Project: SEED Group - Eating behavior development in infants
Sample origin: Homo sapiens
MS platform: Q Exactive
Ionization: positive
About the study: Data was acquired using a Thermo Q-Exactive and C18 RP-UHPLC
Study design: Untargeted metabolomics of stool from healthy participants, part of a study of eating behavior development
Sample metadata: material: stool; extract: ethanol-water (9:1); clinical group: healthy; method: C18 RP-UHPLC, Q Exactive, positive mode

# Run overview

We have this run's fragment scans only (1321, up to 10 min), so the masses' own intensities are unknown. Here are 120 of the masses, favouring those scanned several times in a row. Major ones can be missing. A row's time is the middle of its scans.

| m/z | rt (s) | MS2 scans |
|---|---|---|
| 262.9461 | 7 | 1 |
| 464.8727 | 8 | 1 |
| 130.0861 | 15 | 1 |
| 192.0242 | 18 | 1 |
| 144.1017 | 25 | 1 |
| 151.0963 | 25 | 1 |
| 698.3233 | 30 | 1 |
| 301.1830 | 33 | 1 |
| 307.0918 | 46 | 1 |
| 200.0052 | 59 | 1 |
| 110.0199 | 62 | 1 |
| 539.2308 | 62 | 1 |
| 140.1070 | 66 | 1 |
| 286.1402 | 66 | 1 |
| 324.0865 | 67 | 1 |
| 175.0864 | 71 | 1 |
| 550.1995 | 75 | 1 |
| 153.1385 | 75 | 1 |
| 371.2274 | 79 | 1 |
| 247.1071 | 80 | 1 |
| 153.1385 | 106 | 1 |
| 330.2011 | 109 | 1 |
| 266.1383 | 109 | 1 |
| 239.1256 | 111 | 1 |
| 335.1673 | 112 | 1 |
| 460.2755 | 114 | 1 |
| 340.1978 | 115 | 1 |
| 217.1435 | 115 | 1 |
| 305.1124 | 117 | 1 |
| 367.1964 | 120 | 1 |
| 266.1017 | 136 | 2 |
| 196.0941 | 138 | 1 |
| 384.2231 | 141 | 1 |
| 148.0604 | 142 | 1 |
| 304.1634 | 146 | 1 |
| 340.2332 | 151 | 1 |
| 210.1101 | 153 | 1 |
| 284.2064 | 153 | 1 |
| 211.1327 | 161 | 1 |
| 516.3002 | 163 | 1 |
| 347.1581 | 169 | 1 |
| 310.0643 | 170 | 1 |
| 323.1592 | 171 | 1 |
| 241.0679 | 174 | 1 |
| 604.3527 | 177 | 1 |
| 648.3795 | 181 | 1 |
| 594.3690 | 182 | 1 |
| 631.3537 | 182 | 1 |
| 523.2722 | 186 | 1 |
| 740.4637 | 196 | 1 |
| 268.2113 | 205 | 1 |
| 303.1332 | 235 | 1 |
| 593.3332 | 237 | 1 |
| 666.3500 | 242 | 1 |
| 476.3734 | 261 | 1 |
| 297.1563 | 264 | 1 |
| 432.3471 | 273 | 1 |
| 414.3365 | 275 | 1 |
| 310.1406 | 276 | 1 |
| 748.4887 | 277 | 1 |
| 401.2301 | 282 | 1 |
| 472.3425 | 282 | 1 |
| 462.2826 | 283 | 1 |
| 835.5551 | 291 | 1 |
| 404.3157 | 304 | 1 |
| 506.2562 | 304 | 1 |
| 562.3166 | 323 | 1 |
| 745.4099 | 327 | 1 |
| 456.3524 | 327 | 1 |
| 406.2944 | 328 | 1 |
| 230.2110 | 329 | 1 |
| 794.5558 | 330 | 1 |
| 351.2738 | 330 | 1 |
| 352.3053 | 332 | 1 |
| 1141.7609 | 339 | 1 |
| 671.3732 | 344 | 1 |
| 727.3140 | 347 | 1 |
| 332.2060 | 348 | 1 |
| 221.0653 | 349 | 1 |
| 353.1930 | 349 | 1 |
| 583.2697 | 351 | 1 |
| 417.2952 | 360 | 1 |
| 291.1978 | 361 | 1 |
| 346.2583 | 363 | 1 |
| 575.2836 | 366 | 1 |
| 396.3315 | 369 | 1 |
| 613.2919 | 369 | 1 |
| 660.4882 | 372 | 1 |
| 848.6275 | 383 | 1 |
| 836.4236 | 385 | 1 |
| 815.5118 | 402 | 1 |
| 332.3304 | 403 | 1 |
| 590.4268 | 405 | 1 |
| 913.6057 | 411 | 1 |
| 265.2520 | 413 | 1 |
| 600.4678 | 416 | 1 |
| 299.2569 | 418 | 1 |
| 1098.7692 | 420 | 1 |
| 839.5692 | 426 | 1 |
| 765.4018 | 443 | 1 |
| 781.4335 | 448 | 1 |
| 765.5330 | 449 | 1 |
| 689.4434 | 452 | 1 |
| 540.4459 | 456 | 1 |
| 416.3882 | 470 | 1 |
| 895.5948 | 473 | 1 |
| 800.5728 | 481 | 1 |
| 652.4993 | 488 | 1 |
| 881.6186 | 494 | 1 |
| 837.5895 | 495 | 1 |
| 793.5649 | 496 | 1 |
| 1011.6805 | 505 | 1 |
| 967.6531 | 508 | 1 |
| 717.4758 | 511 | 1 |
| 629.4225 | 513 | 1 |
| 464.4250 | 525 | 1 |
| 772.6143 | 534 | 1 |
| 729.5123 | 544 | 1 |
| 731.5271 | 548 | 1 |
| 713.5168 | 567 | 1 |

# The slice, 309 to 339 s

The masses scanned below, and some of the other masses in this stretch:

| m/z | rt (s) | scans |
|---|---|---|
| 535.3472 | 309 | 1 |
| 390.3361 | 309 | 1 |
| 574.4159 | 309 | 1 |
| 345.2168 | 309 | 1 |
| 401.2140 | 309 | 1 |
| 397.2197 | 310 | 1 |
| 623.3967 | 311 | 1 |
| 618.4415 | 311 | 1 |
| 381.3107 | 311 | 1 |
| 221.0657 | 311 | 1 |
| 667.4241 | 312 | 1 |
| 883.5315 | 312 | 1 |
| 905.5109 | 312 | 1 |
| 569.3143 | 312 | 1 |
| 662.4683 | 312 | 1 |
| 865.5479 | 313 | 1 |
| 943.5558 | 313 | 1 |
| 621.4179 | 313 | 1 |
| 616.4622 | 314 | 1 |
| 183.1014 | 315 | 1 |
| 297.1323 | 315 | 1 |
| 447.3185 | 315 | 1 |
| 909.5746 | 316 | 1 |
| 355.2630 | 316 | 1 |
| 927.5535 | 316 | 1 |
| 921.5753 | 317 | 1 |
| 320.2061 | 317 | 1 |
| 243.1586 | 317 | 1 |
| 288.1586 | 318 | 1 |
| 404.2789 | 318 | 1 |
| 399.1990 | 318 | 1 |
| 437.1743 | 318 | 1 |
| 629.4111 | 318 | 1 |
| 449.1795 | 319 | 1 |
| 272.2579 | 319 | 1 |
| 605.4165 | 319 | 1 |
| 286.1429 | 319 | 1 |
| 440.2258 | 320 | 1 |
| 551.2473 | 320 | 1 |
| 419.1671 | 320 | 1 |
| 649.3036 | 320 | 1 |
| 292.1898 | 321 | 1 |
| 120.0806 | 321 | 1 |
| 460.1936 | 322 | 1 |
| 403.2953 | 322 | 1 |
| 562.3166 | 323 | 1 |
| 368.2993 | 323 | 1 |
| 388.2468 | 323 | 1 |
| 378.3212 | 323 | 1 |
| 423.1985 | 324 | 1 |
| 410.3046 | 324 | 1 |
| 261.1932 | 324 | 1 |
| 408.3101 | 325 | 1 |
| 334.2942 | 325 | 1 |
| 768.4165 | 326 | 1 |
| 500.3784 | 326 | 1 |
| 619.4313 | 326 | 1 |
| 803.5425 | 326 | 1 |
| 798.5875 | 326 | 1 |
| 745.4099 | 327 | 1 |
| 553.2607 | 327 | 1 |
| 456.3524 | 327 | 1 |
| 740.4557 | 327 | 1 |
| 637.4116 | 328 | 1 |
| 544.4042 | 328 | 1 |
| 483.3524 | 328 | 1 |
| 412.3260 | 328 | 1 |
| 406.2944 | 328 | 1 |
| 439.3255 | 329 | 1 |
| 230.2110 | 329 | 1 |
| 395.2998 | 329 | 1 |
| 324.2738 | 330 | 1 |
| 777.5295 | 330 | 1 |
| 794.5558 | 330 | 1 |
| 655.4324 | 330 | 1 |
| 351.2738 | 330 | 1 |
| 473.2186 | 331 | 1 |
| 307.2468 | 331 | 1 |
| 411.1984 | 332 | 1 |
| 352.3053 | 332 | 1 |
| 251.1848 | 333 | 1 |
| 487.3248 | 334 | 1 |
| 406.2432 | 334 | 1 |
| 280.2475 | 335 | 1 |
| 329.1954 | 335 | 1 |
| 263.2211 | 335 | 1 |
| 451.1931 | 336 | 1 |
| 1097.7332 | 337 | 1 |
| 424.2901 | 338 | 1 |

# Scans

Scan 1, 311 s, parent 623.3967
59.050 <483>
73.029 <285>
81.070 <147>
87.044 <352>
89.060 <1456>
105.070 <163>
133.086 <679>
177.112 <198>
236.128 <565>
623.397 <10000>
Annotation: Likely formula C29H60O12 ([M+Na]+, ion C29H60NaO12+). Another ion of the same compound would help confirm this.
Peak assignments: 59.050 C3H7O+ | 73.029 C3H5O2+ | 81.070 C6H9+ | 87.044 C4H7O2+ | 89.060 C4H9O2+ | 105.070 C8H9+ | 177.112 C8H17O4+ | 623.397 C29H60NaO12+ (precursor)

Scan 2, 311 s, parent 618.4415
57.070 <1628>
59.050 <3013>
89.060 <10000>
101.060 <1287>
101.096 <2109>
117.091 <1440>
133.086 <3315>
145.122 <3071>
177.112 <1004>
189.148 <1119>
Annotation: Appears at about the same time as scan 1, and together they fit one molecule, C29H60O12, as [M+Na]+ there and [M+NH4]+ here. So this ion is probably C29H64NO12+.
Peak assignments: 57.070 C4H9+ | 59.050 C3H7O+ | 89.060 C4H9O2+ | 101.060 C5H9O2+ | 101.096 C6H13O+ | 117.091 C6H13O2+ | 145.122 C8H17O2+ | 177.112 C8H17O4+ | 189.148 C10H21O3+

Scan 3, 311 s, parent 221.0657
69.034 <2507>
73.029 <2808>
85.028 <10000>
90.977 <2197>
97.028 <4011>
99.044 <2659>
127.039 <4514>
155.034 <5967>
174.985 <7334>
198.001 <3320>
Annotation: Ion formula C8H13O7+; adduct and structure open.
Structure candidates for C8H14O8 [M+H-H2O]+, most likely first: O=CC(OC(=O)CO)C(O)C(O)C(O)CO 0.13 | none of these 0.87
Peak assignments: 69.034 C4H5O+ | 73.029 C3H5O2+ | 85.028 C4H5O2+ | 97.028 C5H5O2+ | 99.044 C5H7O2+ | 127.039 C6H7O3+ | 155.034 C7H7O4+

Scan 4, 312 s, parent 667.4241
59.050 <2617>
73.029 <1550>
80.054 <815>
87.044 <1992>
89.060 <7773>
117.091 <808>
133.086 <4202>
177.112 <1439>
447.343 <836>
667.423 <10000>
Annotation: Ion formula probably C31H64NaO13+. Another ion of the same compound would help confirm this.
Peak assignments: 59.050 C3H7O+ | 73.029 C3H5O2+ | 87.044 C4H7O2+ | 89.060 C4H9O2+ | 117.091 C6H13O2+ | 177.112 C8H17O4+ | 667.423 C31H64NaO13+ (precursor)

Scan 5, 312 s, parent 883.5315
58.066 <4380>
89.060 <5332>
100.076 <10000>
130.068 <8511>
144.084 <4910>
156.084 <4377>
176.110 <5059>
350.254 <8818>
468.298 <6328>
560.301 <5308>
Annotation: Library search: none. No confident formula. Low-mass fragments fit 89.060 C4H9O2+, 58.066 C3H8N+. Possible markers: 89.060 (polyethylene glycol unit).

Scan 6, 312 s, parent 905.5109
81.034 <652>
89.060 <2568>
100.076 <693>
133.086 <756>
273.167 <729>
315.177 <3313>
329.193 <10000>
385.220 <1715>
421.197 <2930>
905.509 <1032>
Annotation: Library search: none. No confident formula. Low-mass fragments fit 89.060 C4H9O2+, 81.034 C5H5O+. Possible markers: 89.060 (polyethylene glycol unit).

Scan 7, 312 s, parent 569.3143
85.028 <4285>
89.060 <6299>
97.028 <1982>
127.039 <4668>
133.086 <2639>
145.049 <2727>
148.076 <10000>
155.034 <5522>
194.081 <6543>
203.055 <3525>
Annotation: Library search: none. No confident formula. Low-mass fragments fit 89.060 C4H9O2+, 85.028 C4H5O2+. Possible markers: 89.060 (polyethylene glycol unit).

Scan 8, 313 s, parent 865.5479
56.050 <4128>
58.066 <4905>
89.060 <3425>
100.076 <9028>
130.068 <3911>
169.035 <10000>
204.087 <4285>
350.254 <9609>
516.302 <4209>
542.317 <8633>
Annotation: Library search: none. No confident formula. Low-mass fragments fit 89.060 C4H9O2+, 58.066 C3H8N+, 56.050 C3H6N+. Possible markers: 89.060 (polyethylene glycol unit).

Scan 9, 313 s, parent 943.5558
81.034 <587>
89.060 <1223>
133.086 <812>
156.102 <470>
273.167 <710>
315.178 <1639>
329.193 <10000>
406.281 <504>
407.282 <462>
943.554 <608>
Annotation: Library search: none. No confident formula. Low-mass fragments fit 89.060 C4H9O2+, 81.034 C5H5O+.

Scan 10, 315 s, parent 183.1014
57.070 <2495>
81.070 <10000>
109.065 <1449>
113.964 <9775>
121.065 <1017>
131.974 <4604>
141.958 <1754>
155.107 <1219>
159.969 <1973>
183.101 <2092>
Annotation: Likely formula C10H14O3 ([M+H]+, ion C10H15O3+).

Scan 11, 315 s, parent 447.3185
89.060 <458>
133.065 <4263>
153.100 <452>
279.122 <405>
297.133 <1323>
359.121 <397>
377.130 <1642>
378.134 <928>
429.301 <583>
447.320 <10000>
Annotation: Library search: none. No confident formula. Low-mass fragments fit 89.060 C4H9O2+.

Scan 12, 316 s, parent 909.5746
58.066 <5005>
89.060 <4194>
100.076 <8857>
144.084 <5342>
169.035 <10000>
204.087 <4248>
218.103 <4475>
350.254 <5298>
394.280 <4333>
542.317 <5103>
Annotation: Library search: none. No confident formula. Low-mass fragments fit 89.060 C4H9O2+, 58.066 C3H8N+. Possible markers: 89.060 (polyethylene glycol unit).

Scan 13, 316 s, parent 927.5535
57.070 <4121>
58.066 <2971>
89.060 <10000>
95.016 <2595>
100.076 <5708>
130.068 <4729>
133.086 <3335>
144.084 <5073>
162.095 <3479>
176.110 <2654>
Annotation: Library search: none. No confident formula. Low-mass fragments fit 89.060 C4H9O2+, 58.066 C3H8N+, 57.070 C4H9+. Possible markers: 89.060 (polyethylene glycol unit).

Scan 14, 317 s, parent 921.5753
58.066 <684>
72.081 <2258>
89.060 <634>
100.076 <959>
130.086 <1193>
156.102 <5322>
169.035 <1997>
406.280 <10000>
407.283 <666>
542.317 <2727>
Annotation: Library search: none. No confident formula. Low-mass fragments fit 156.102 C8H14NO2+, 130.086 C6H12NO2+, 100.076 C5H10NO+, 89.060 C4H9O2+, 72.081 C4H10N+, 58.066 C3H8N+.

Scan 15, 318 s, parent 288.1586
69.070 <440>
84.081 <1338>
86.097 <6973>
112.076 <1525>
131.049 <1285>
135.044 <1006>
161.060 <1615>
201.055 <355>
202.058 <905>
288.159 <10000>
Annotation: [M+H]+ of C17H21NO3; a weak lead is Piperanine, O=C(C=CCCc1ccc2c(c1)OCO2)N1CCCCC1 or something close to it. Likely class: Benzodioxoles.
Peak assignments: 69.070 C5H9+ | 84.081 C5H10N+ | 86.097 C5H12N+ | 112.076 C6H10NO+ | 131.049 C9H7O+ | 135.044 C8H7O2+ | 161.060 C10H9O2+ | 201.055 C12H9O3+ | 288.159 C17H22NO3+ (precursor)

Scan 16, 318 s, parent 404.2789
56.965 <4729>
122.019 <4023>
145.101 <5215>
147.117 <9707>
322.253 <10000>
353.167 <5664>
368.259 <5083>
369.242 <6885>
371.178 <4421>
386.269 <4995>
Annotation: Likely formula C24H37NO4 ([M+H]+, ion C24H38NO4+). Likely class: Steroids and steroid derivatives.
Structure candidates, most likely first: Bufalin, CC12CCC(O)CC1CCC1C2CCC2(C)C(c3ccc(=O)oc3)CCC12O as [M+NH4]+ 0.17 | CC(CCC(=O)O)C1CCC2C3CCC4CC(=O)CCC4(C)C3CC(=O)NC12C as [M+H]+ 0.05 | none of these 0.78
Peak assignments: 145.101 C11H13+ | 147.117 C11H15+ | 322.253 C23H32N+ | 368.259 C24H34NO2+ | 369.242 C24H33O3+ | 386.269 C24H36NO3+

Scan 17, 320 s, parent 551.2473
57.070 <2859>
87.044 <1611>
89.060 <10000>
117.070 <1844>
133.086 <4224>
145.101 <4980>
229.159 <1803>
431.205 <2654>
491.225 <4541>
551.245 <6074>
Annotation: Ion formula probably C26H40NaO11+.
Peak assignments: 57.070 C4H9+ | 87.044 C4H7O2+ | 89.060 C4H9O2+ | 117.070 C9H9+ | 145.101 C11H13+ | 229.159 C16H21O+ | 491.225 C24H36NaO9+ | 551.245 C26H40NaO11+ (precursor)

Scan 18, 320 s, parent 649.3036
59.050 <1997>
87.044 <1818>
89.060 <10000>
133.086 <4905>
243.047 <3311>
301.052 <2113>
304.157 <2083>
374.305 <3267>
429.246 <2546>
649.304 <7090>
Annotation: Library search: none. No confident formula. Low-mass fragments fit 89.060 C4H9O2+, 87.044 C4H7O2+, 59.050 C3H7O+. Possible markers: 89.060 (polyethylene glycol unit).

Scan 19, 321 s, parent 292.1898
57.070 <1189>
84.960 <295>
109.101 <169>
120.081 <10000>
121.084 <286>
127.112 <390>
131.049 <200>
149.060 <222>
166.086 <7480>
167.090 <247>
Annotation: Level 2: Phe-C8:0 | C17H25NO3 | [M+H]+ | CCCCCCCC(=O)NC(Cc1ccccc1)C(=O)O Stereochemistry is not determined.
Peak assignments: 57.070 C4H9+ (piece *CCCC) | 109.101 C8H13+ | 120.081 C8H10N+ phenylalanine immonium | 127.112 C8H15O+ (piece *C(=O)CCCCCCC) | 131.049 C9H7O+ | 149.060 C9H9O2+ (piece *C(Cc1ccccc1)C(=O)O) | 166.086 C9H12NO2+ (piece *NC(Cc1ccccc1)C(=O)O)

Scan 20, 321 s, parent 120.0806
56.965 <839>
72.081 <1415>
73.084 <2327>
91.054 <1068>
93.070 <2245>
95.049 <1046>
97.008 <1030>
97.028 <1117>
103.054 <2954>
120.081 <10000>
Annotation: Ion formula C8H10N+; adduct and structure open.

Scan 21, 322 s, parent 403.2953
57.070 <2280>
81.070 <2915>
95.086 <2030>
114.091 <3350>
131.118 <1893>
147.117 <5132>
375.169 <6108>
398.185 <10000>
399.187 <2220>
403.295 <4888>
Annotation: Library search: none. No confident formula. Low-mass fragments fit 147.117 C11H15+, 114.091 C6H12NO+, 95.086 C7H11+, 81.070 C6H9+, 57.070 C4H9+.

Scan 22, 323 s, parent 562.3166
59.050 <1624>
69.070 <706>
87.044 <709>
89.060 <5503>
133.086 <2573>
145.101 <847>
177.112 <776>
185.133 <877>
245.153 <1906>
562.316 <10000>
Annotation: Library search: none. Formula candidates: C29H49NNaO6S+, score 0.13. Low-mass fragments fit 145.101 C11H13+, 89.060 C4H9O2+, 87.044 C4H7O2+, 69.070 C5H9+, 59.050 C3H7O+. Possible markers: 89.060 (polyethylene glycol unit).

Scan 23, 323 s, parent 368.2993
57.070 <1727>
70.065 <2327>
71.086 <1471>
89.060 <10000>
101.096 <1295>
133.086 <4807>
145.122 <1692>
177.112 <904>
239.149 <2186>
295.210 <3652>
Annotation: Ion formula C18H42NO6+; adduct and structure open. Likely class: Organooxygen compounds.
Peak assignments: 57.070 C4H9+ | 71.086 C5H11+ | 89.060 C4H9O2+ | 101.096 C6H13O+ | 145.122 C8H17O2+ | 177.112 C8H17O4+ | 239.149 C10H23O6+ | 295.210 C14H31O6+

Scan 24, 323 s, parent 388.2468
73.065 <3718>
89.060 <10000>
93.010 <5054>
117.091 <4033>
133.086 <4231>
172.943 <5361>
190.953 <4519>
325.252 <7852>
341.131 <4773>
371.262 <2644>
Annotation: A weak lead: CAR 14:3, C21H35NO4, [M+Na]+. Another ion of the same compound would help confirm this.
Peak assignments: 73.065 C4H9O+ | 117.091 C6H13O2+

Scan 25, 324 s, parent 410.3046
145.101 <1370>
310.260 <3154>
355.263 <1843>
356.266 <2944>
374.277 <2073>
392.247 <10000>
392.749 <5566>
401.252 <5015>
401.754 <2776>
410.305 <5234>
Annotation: Ion formula probably C27H40NO2+. Some main peaks are unassigned, so the spectrum may be mixed.

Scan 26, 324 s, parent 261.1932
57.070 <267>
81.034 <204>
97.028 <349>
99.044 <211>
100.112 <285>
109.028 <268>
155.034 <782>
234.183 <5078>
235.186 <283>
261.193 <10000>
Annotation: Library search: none. No confident formula. Losses from the precursor: HCN to 234.183. Low-mass fragments fit 100.112 C6H14N+, 57.070 C4H9+.

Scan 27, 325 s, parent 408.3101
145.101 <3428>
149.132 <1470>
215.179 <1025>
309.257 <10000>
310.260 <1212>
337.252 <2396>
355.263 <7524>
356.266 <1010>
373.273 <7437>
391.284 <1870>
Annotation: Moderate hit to 12-Ketolithocholic acid, CC(CCC(=O)O)C1CCC2C3CCC4CC(O)CCC4(C)C3CC(=O)C12C; C24H38O4 as [M+NH4]+. The formula is firmer than the structure. Compound class: Lipids and lipid-like molecules / Steroids and steroid derivatives.
Peak assignments: 145.101 C11H13+ | 149.132 C11H17+ | 215.179 C16H23+ | 309.257 C23H33+ | 337.252 C24H33O+ | 355.263 C24H35O2+ | 373.273 C24H37O3+ | 391.284 C24H39O4+

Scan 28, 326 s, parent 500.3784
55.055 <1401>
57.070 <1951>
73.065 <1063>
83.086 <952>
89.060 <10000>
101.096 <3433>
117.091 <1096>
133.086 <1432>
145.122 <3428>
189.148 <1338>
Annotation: [M+NH4]+ of C24H50O9, probably CCCCOCCOCCOCCOCCOCCOCCOCCOCCOCCCC. Likely class: Organooxygen compounds.
Structure candidates for C24H50O9 [M+NH4]+, most likely first: CCCCOCCOCCOCCOCCOCCOCCOCCOCCOCCCC 0.72 | none of these 0.28
Peak assignments: 55.055 C4H7+ | 57.070 C4H9+ (piece *CCCC) | 73.065 C4H9O+ (piece *OCCCC) | 83.086 C6H11+ | 89.060 C4H9O2+ | 101.096 C6H13O+ (piece *CCOCCCC) | 117.091 C6H13O2+ (piece *OCCOCCCC) | 145.122 C8H17O2+ (piece *CCOCCOCCCC) | 189.148 C10H21O3+ (piece *CCOCCOCCOCCCC)

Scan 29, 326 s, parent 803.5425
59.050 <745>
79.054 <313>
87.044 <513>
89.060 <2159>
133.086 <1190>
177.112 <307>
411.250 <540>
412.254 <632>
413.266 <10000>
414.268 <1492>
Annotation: Appears at about the same time as scan 27, and together they fit one molecule, C24H38O4, as [M+NH4]+ there and [2M+Na]+ here. So this ion is probably C48H76NaO8+.
Peak assignments: 59.050 C3H7O+ | 87.044 C4H7O2+ | 411.250 C24H36NaO4+ | 413.266 C24H38NaO4+

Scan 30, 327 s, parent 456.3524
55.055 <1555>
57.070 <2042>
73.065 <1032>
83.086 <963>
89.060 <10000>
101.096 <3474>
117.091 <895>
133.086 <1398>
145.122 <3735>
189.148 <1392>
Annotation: Tentatively CCCCOCCOCCOCCOCCOCCOCCOCCOCCCC (C22H46O8, [M+NH4]+). Likely class: Organooxygen compounds.
Structure candidates for C22H46O8 [M+NH4]+, most likely first: CCCCOCCOCCOCCOCCOCCOCCOCCOCCCC 0.64 | none of these 0.36
Peak assignments: 55.055 C4H7+ | 57.070 C4H9+ | 73.065 C4H9O+ | 83.086 C6H11+ | 89.060 C4H9O2+ | 101.096 C6H13O+ | 117.091 C6H13O2+ | 145.122 C8H17O2+ | 189.148 C10H21O3+

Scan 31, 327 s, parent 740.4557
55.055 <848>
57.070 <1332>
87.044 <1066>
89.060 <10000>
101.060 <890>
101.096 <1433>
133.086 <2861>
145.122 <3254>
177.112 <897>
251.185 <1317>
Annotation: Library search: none. Formula candidates: C39H66NO12+, score 0.53. Under C39H66NO12+: assigned product ions: 251.185 C12H27O5+, 177.112 C8H17O4+, 145.122 C8H17O2+, 101.096 C6H13O+, 101.060 C5H9O2+, 89.060 C4H9O2+, 87.044 C4H7O2+, 57.070 C4H9+, 55.055 C4H7+.

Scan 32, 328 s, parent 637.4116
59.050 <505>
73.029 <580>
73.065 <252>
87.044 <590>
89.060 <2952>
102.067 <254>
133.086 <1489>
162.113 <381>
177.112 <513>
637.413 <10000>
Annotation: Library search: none. No confident formula. Low-mass fragments fit 162.113 C7H16NO3+, 89.060 C4H9O2+, 87.044 C4H7O2+, 73.065 C4H9O+, 73.029 C3H5O2+, 59.050 C3H7O+. Possible markers: 89.060 (polyethylene glycol unit).

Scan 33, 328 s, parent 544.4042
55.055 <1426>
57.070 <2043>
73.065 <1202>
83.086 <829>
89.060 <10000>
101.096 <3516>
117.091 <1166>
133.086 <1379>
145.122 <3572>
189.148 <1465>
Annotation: Likely formula C26H54O10 ([M+NH4]+, ion C26H58NO10+). Likely class: Organooxygen compounds. This scan alone may not settle the call.
Structure candidates for C26H54O10 [M+NH4]+, most likely first: CCCCCCCCOCCOCCOCCOCCOCCOCCOCCOCCOCCO 0.46 | CCCCC(CC)COCCOCCOCCOCCOCCOCCOCCOCCOCCO 0.06 | none of these 0.48
Peak assignments: 55.055 C4H7+ | 57.070 C4H9+ | 73.065 C4H9O+ | 83.086 C6H11+ | 89.060 C4H9O2+ | 101.096 C6H13O+ | 117.091 C6H13O2+ | 145.122 C8H17O2+ | 189.148 C10H21O3+

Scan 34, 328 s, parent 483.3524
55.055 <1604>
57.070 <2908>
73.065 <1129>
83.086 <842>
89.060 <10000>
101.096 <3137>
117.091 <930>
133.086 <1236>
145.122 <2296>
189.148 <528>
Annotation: Elutes with scan 28, and together they fit one molecule, C24H50O9, as [M+NH4]+ there and [M+H]+ here. That would make the ion C24H51O9+.
Structure candidates for C24H50O9 [M+H]+, most likely first: CCCCOCCOCCOCCOCCOCCOCCOCCOCCOCCCC 0.23 | CCCCCCCCOCCOCCOCCOCCOCCOCCOCCOCCO 0.18 | CCCCC(COCCOCCO)OCCOCCOC(CCCC)COCCOCCO 0.05 | none of these 0.54
Peak assignments: 55.055 C4H7+ | 57.070 C4H9+ | 73.065 C4H9O+ | 83.086 C6H11+ | 89.060 C4H9O2+ | 101.096 C6H13O+ | 117.091 C6H13O2+ | 145.122 C8H17O2+ | 189.148 C10H21O3+

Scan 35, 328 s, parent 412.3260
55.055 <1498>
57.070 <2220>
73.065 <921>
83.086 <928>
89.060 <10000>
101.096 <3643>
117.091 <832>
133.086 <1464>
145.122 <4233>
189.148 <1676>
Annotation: Tentatively CCCCOCCOCCOCCOCCOCCOCCOCCCC (C20H42O7, [M+NH4]+). Likely class: Organooxygen compounds.
Structure candidates for C20H42O7 [M+NH4]+, most likely first: CCCCOCCOCCOCCOCCOCCOCCOCCCC 0.70 | none of these 0.30
Peak assignments: 55.055 C4H7+ | 57.070 C4H9+ | 73.065 C4H9O+ | 83.086 C6H11+ | 89.060 C4H9O2+ | 101.096 C6H13O+ | 117.091 C6H13O2+ | 145.122 C8H17O2+ | 189.148 C10H21O3+

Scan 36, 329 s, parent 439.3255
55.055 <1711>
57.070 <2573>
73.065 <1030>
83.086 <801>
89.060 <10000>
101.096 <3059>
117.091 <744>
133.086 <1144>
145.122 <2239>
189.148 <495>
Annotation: Elutes with scan 30, and the two masses fit one molecule, C22H46O8, as [M+NH4]+ there and [M+H]+ here. So this ion is probably C22H47O8+.
Structure candidates for C22H46O8 [M+H]+, most likely first: CCCCOCCOCCOCCOCCOCCOCCOCCOCCCC 0.24 | CCCCCCCCOCCOCCOCCOCCOCCOCCOCCO 0.15 | none of these 0.61
Peak assignments: 55.055 C4H7+ | 57.070 C4H9+ | 73.065 C4H9O+ | 83.086 C6H11+ | 89.060 C4H9O2+ | 101.096 C6H13O+ | 117.091 C6H13O2+ | 145.122 C8H17O2+ | 189.148 C10H21O3+

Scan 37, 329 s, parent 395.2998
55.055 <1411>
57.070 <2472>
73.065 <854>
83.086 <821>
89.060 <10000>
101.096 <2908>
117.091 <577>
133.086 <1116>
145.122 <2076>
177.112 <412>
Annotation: Elutes with scan 35, and together they fit one molecule, C20H42O7, as [M+NH4]+ there and [M+H]+ here. [M+H]+ of C20H42O7; a weak lead is CCCCOCCOCCOCCOCCOCCOCCOCCCC or something close to it. Likely class: Organooxygen compounds.
Structure candidates for C20H42O7 [M+H]+, most likely first: CCCCOCCOCCOCCOCCOCCOCCOCCCC 0.36 | none of these 0.64
Peak assignments: 55.055 C4H7+ | 57.070 C4H9+ | 73.065 C4H9O+ | 83.086 C6H11+ | 89.060 C4H9O2+ | 101.096 C6H13O+ | 117.091 C6H13O2+ | 145.122 C8H17O2+ | 177.112 C8H17O4+

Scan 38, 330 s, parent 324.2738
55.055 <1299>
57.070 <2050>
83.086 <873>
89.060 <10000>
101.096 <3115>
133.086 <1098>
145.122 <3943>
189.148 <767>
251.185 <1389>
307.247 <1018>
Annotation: Tentatively 1-[2-[2-[2-(2-butoxyethoxy)ethoxy]ethoxy]ethoxy]butane, CCCCOCCOCCOCCOCCOCCCC (C16H34O5, [M+NH4]+). Likely class: Organooxygen compounds.
Structure candidates for C16H34O5 [M+NH4]+, most likely first: 1-[2-[2-[2-(2-butoxyethoxy)ethoxy]ethoxy]ethoxy]butane, CCCCOCCOCCOCCOCCOCCCC 0.60 | none of these 0.40
Peak assignments: 55.055 C4H7+ | 57.070 C4H9+ | 83.086 C6H11+ | 89.060 C4H9O2+ | 101.096 C6H13O+ | 145.122 C8H17O2+ | 251.185 C12H27O5+ | 307.247 C16H35O5+

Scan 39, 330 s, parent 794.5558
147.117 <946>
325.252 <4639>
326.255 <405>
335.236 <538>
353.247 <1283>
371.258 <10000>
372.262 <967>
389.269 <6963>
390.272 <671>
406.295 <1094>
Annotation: Likely formula C24H36O4 ([2M+NH4]+, ion C48H76NO8+). Likely class: Steroids and steroid derivatives. Another ion of the same compound would help confirm this.
Peak assignments: 147.117 C11H15+ | 325.252 C23H33O+ | 335.236 C24H31O+ | 353.247 C24H33O2+ | 371.258 C24H35O3+ | 389.269 C24H37O4+ | 406.295 C24H40NO4+

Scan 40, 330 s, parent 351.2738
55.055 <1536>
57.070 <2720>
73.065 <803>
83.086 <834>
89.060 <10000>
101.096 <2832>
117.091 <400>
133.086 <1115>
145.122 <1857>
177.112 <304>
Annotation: [M+H]+ of C18H38O6; a weak lead is CCCCOCCOCCOCCOCCOCCOCCCC or something close to it. Likely class: Organooxygen compounds.
Structure candidates for C18H38O6 [M+H]+, most likely first: CCCCOCCOCCOCCOCCOCCOCCCC 0.42 | none of these 0.58
Peak assignments: 55.055 C4H7+ | 57.070 C4H9+ | 73.065 C4H9O+ | 83.086 C6H11+ | 89.060 C4H9O2+ | 101.096 C6H13O+ | 145.122 C8H17O2+

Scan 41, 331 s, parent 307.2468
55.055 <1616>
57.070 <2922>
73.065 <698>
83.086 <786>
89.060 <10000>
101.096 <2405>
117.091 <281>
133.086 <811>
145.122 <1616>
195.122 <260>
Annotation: Elutes with scan 38, and the two masses fit one molecule, C16H34O5, as [M+NH4]+ there and [M+H]+ here. That would make the ion C16H35O5+.
Structure candidates for C16H34O5 [M+H]+, most likely first: 1-[2-[2-[2-(2-butoxyethoxy)ethoxy]ethoxy]ethoxy]butane, CCCCOCCOCCOCCOCCOCCCC 0.47 | none of these 0.53
Peak assignments: 55.055 C4H7+ | 57.070 C4H9+ | 73.065 C4H9O+ | 83.086 C6H11+ | 89.060 C4H9O2+ | 101.096 C6H13O+ | 145.122 C8H17O2+

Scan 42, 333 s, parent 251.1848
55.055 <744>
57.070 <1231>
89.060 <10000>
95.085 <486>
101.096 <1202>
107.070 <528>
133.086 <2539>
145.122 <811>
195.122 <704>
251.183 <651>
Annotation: Likely formula C12H26O5 ([M+H]+, ion C12H27O5+). Likely class: Organooxygen compounds.
Peak assignments: 55.055 C4H7+ | 57.070 C4H9+ | 89.060 C4H9O2+ | 95.085 C7H11+ | 101.096 C6H13O+ | 107.070 C4H11O3+ | 145.122 C8H17O2+ | 195.122 C8H19O5+ | 251.183 C12H27O5+ (precursor)

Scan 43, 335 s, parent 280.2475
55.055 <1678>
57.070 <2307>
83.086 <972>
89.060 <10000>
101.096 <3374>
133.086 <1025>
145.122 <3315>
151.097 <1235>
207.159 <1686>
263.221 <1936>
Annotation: Tentatively 1-[2-[2-(2-butoxyethoxy)ethoxy]ethoxy]butane, CCCCOCCOCCOCCOCCCC (C14H30O4, [M+NH4]+). Likely class: Organooxygen compounds.
Structure candidates for C14H30O4 [M+NH4]+, most likely first: 1-[2-[2-(2-butoxyethoxy)ethoxy]ethoxy]butane, CCCCOCCOCCOCCOCCCC 0.60 | none of these 0.40
Peak assignments: 55.055 C4H7+ | 57.070 C4H9+ | 83.086 C6H11+ | 101.096 C6H13O+ | 145.122 C8H17O2+ | 151.097 C6H15O4+ | 207.159 C10H23O4+ | 263.221 C14H31O4+

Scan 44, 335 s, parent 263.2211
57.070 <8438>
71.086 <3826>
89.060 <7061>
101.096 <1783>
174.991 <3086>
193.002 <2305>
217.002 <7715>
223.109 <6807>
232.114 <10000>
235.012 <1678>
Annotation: Appears at about the same time as scan 43, and the two masses fit one molecule, C14H30O4, as [M+NH4]+ there and [M+H]+ here. That would make the ion C14H31O4+.

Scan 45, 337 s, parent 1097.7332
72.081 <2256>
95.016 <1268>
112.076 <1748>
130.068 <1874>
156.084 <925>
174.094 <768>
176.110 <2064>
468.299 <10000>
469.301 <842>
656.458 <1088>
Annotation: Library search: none. No confident formula. Low-mass fragments fit 112.076 C6H10NO+, 72.081 C4H10N+.

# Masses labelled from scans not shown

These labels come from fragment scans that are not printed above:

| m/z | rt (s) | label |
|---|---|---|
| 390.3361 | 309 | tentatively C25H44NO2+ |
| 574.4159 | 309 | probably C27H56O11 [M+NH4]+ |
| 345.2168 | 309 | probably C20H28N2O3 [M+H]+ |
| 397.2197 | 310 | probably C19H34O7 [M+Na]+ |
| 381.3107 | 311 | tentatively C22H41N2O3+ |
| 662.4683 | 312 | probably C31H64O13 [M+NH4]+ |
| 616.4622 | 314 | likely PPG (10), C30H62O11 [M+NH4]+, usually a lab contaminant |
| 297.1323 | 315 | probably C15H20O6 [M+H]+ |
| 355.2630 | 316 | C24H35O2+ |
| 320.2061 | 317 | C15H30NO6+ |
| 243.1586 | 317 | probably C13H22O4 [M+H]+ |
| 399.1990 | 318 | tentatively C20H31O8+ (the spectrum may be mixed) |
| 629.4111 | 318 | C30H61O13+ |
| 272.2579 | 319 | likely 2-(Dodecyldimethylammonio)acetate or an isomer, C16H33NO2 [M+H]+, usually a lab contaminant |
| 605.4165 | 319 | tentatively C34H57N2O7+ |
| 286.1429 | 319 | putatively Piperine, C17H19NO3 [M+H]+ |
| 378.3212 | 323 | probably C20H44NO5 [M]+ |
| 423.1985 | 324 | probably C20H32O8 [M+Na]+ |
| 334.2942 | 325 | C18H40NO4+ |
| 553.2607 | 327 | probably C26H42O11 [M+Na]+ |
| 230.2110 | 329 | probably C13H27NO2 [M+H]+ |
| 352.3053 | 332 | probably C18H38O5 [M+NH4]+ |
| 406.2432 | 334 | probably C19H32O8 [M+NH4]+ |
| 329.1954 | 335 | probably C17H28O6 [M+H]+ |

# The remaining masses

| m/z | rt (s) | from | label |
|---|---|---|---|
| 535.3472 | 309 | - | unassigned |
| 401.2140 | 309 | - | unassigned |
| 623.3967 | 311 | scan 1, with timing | probably [M+Na]+ of the molecule that gives 618.4415 (C29H60O12) |
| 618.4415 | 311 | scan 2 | probably C29H60O12 [M+NH4]+ |
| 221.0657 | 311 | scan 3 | C8H13O7+ |
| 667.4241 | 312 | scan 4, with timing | probably [M+Na]+ of the molecule that gives 662.4683 (C31H64O13) |
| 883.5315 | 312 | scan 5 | unassigned |
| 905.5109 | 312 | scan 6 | unassigned |
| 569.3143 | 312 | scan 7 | unassigned |
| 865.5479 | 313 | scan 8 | unassigned |
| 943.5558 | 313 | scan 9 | unassigned |
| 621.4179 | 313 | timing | probably [M+Na]+ of the molecule that gives 616.4622 (likely PPG (10)), usually a lab contaminant |
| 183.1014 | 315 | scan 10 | probably C10H14O3 [M+H]+ |
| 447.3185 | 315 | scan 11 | unassigned |
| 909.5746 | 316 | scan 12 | unassigned |
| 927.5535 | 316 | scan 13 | unassigned |
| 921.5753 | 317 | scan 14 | unassigned |
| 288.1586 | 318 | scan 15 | tentatively Piperanine or an isomer, C17H21NO3 [M+H]+ |
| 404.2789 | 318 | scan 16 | probably C24H37NO4 [M+H]+ |
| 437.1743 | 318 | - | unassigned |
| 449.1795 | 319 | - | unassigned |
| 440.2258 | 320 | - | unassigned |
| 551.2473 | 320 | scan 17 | tentatively C26H40NaO11+ |
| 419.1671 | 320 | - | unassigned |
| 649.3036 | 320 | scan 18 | unassigned |
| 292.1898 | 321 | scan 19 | putatively Phe-C8:0, C17H25NO3 [M+H]+ |
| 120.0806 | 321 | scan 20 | probably C8H10N+ |
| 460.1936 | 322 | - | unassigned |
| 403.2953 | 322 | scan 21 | unassigned |
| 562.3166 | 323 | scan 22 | unassigned |
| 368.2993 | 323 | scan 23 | C18H42NO6+, in a PEG-type series, so probably a contaminant |
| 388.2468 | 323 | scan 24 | tentatively CAR 14:3, C21H35NO4 [M+Na]+ |
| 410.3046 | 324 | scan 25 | tentatively C27H40NO2+ (the spectrum may be mixed) |
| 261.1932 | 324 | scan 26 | unassigned |
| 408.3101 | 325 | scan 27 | tentatively 12-Ketolithocholic acid or an isomer, C24H38O4 [M+NH4]+ |
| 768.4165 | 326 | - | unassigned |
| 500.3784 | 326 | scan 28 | likely CCCCOCCOCCOCCOCCOCCOCCOCCOCCOCCCC, C24H50O9 [M+NH4]+, usually a lab contaminant |
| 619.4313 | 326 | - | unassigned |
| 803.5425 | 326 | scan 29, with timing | probably [2M+Na]+ of the molecule that gives 408.3101 (tentatively 12-Ketolithocholic acid or an isomer) |
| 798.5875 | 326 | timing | probably [2M+NH4]+ of the molecule that gives 408.3101 (tentatively 12-Ketolithocholic acid or an isomer) |
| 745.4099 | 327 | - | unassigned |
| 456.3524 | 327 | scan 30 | tentatively CCCCOCCOCCOCCOCCOCCOCCOCCOCCCC, C22H46O8 [M+NH4]+, usually a lab contaminant |
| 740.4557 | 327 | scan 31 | unassigned |
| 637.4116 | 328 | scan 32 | unassigned |
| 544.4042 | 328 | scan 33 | probably C26H54O10 [M+NH4]+, in a PEG-type series, so probably a contaminant |
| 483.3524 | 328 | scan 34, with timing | probably [M+H]+ of the molecule that gives 500.3784 (likely CCCCOCCOCCOCCOCCOCCOCCOCCOCCOCCCC), usually a lab contaminant |
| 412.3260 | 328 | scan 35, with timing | probably [M+NH4]+ of the molecule that gives 395.2998 (tentatively CCCCOCCOCCOCCOCCOCCOCCOCCCC or an isomer), usually a lab contaminant |
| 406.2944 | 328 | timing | probably [M+NH4]+ of the molecule that gives 794.5558 (C24H36O4) |
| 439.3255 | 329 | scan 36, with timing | probably [M+H]+ of the molecule that gives 456.3524 (tentatively CCCCOCCOCCOCCOCCOCCOCCOCCOCCCC), usually a lab contaminant |
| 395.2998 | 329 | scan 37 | tentatively CCCCOCCOCCOCCOCCOCCOCCOCCCC or an isomer, C20H42O7 [M+H]+, usually a lab contaminant |
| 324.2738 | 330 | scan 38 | tentatively 1-[2-[2-[2-(2-butoxyethoxy)ethoxy]ethoxy]ethoxy]butane, C16H34O5 [M+NH4]+, usually a lab contaminant |
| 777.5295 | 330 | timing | probably [2M+H]+ of the molecule that gives 794.5558 (C24H36O4) |
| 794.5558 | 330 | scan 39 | probably C24H36O4 [2M+NH4]+ |
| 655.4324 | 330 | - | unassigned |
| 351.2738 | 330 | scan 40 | tentatively CCCCOCCOCCOCCOCCOCCOCCCC or an isomer, C18H38O6 [M+H]+, usually a lab contaminant |
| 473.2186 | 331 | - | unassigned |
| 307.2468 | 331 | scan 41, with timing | probably [M+H]+ of the molecule that gives 324.2738 (C16H34O5), usually a lab contaminant |
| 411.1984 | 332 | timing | probably [M+Na]+ of the molecule that gives 406.2432 (C19H32O8) |
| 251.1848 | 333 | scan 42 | probably C12H26O5 [M+H]+ |
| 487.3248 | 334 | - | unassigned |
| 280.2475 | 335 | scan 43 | tentatively 1-[2-[2-(2-butoxyethoxy)ethoxy]ethoxy]butane, C14H30O4 [M+NH4]+, usually a lab contaminant |
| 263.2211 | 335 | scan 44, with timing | probably [M+H]+ of the molecule that gives 280.2475 (tentatively 1-[2-[2-(2-butoxyethoxy)ethoxy]ethoxy]butane), usually a lab contaminant |
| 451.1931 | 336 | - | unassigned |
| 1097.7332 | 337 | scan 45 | unassigned |
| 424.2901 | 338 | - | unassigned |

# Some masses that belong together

- At 311 s, 2 masses probably come from one molecule, C29H60O12: 618.4415 [M+NH4]+ and 623.3967 [M+Na]+.
- At 312 s, 2 masses probably come from one molecule, C31H64O13: 662.4683 [M+NH4]+ and 667.4241 [M+Na]+.
- At 314 s, 2 masses probably come from one molecule, likely PPG (10) (C30H62O11), usually a lab contaminant: 616.4622 [M+NH4]+ and 621.4179 [M+Na]+.
- At 325 s, 3 masses probably come from one molecule, tentatively 12-Ketolithocholic acid or an isomer (C24H38O4): 408.3101 [M+NH4]+, 803.5425 [2M+Na]+ and 798.5875 [2M+NH4]+.
- At 326 s, 2 masses probably come from one molecule, likely CCCCOCCOCCOCCOCCOCCOCCOCCOCCOCCCC (C24H50O9), usually a lab contaminant: 500.3784 [M+NH4]+ and 483.3524 [M+H]+.
- At 327 s, 2 masses probably come from one molecule, tentatively CCCCOCCOCCOCCOCCOCCOCCOCCOCCCC (C22H46O8), usually a lab contaminant: 456.3524 [M+NH4]+ and 439.3255 [M+H]+.
- At 329 s, 2 masses probably come from one molecule, tentatively CCCCOCCOCCOCCOCCOCCOCCOCCCC or an isomer (C20H42O7), usually a lab contaminant: 395.2998 [M+H]+ and 412.3260 [M+NH4]+.
- At 330 s, 2 masses probably come from one molecule, tentatively 1-[2-[2-[2-(2-butoxyethoxy)ethoxy]ethoxy]ethoxy]butane (C16H34O5), usually a lab contaminant: 324.2738 [M+NH4]+ and 307.2468 [M+H]+.
- At 330 s, 3 masses probably come from one molecule, C24H36O4: 794.5558 [2M+NH4]+, 406.2944 [M+NH4]+ and 777.5295 [2M+H]+.
- At 334 s, 2 masses probably come from one molecule, C19H32O8: 406.2432 [M+NH4]+ and 411.1984 [M+Na]+.
- At 335 s, 2 masses probably come from one molecule, tentatively 1-[2-[2-(2-butoxyethoxy)ethoxy]ethoxy]butane (C14H30O4), usually a lab contaminant: 280.2475 [M+NH4]+ and 263.2211 [M+H]+.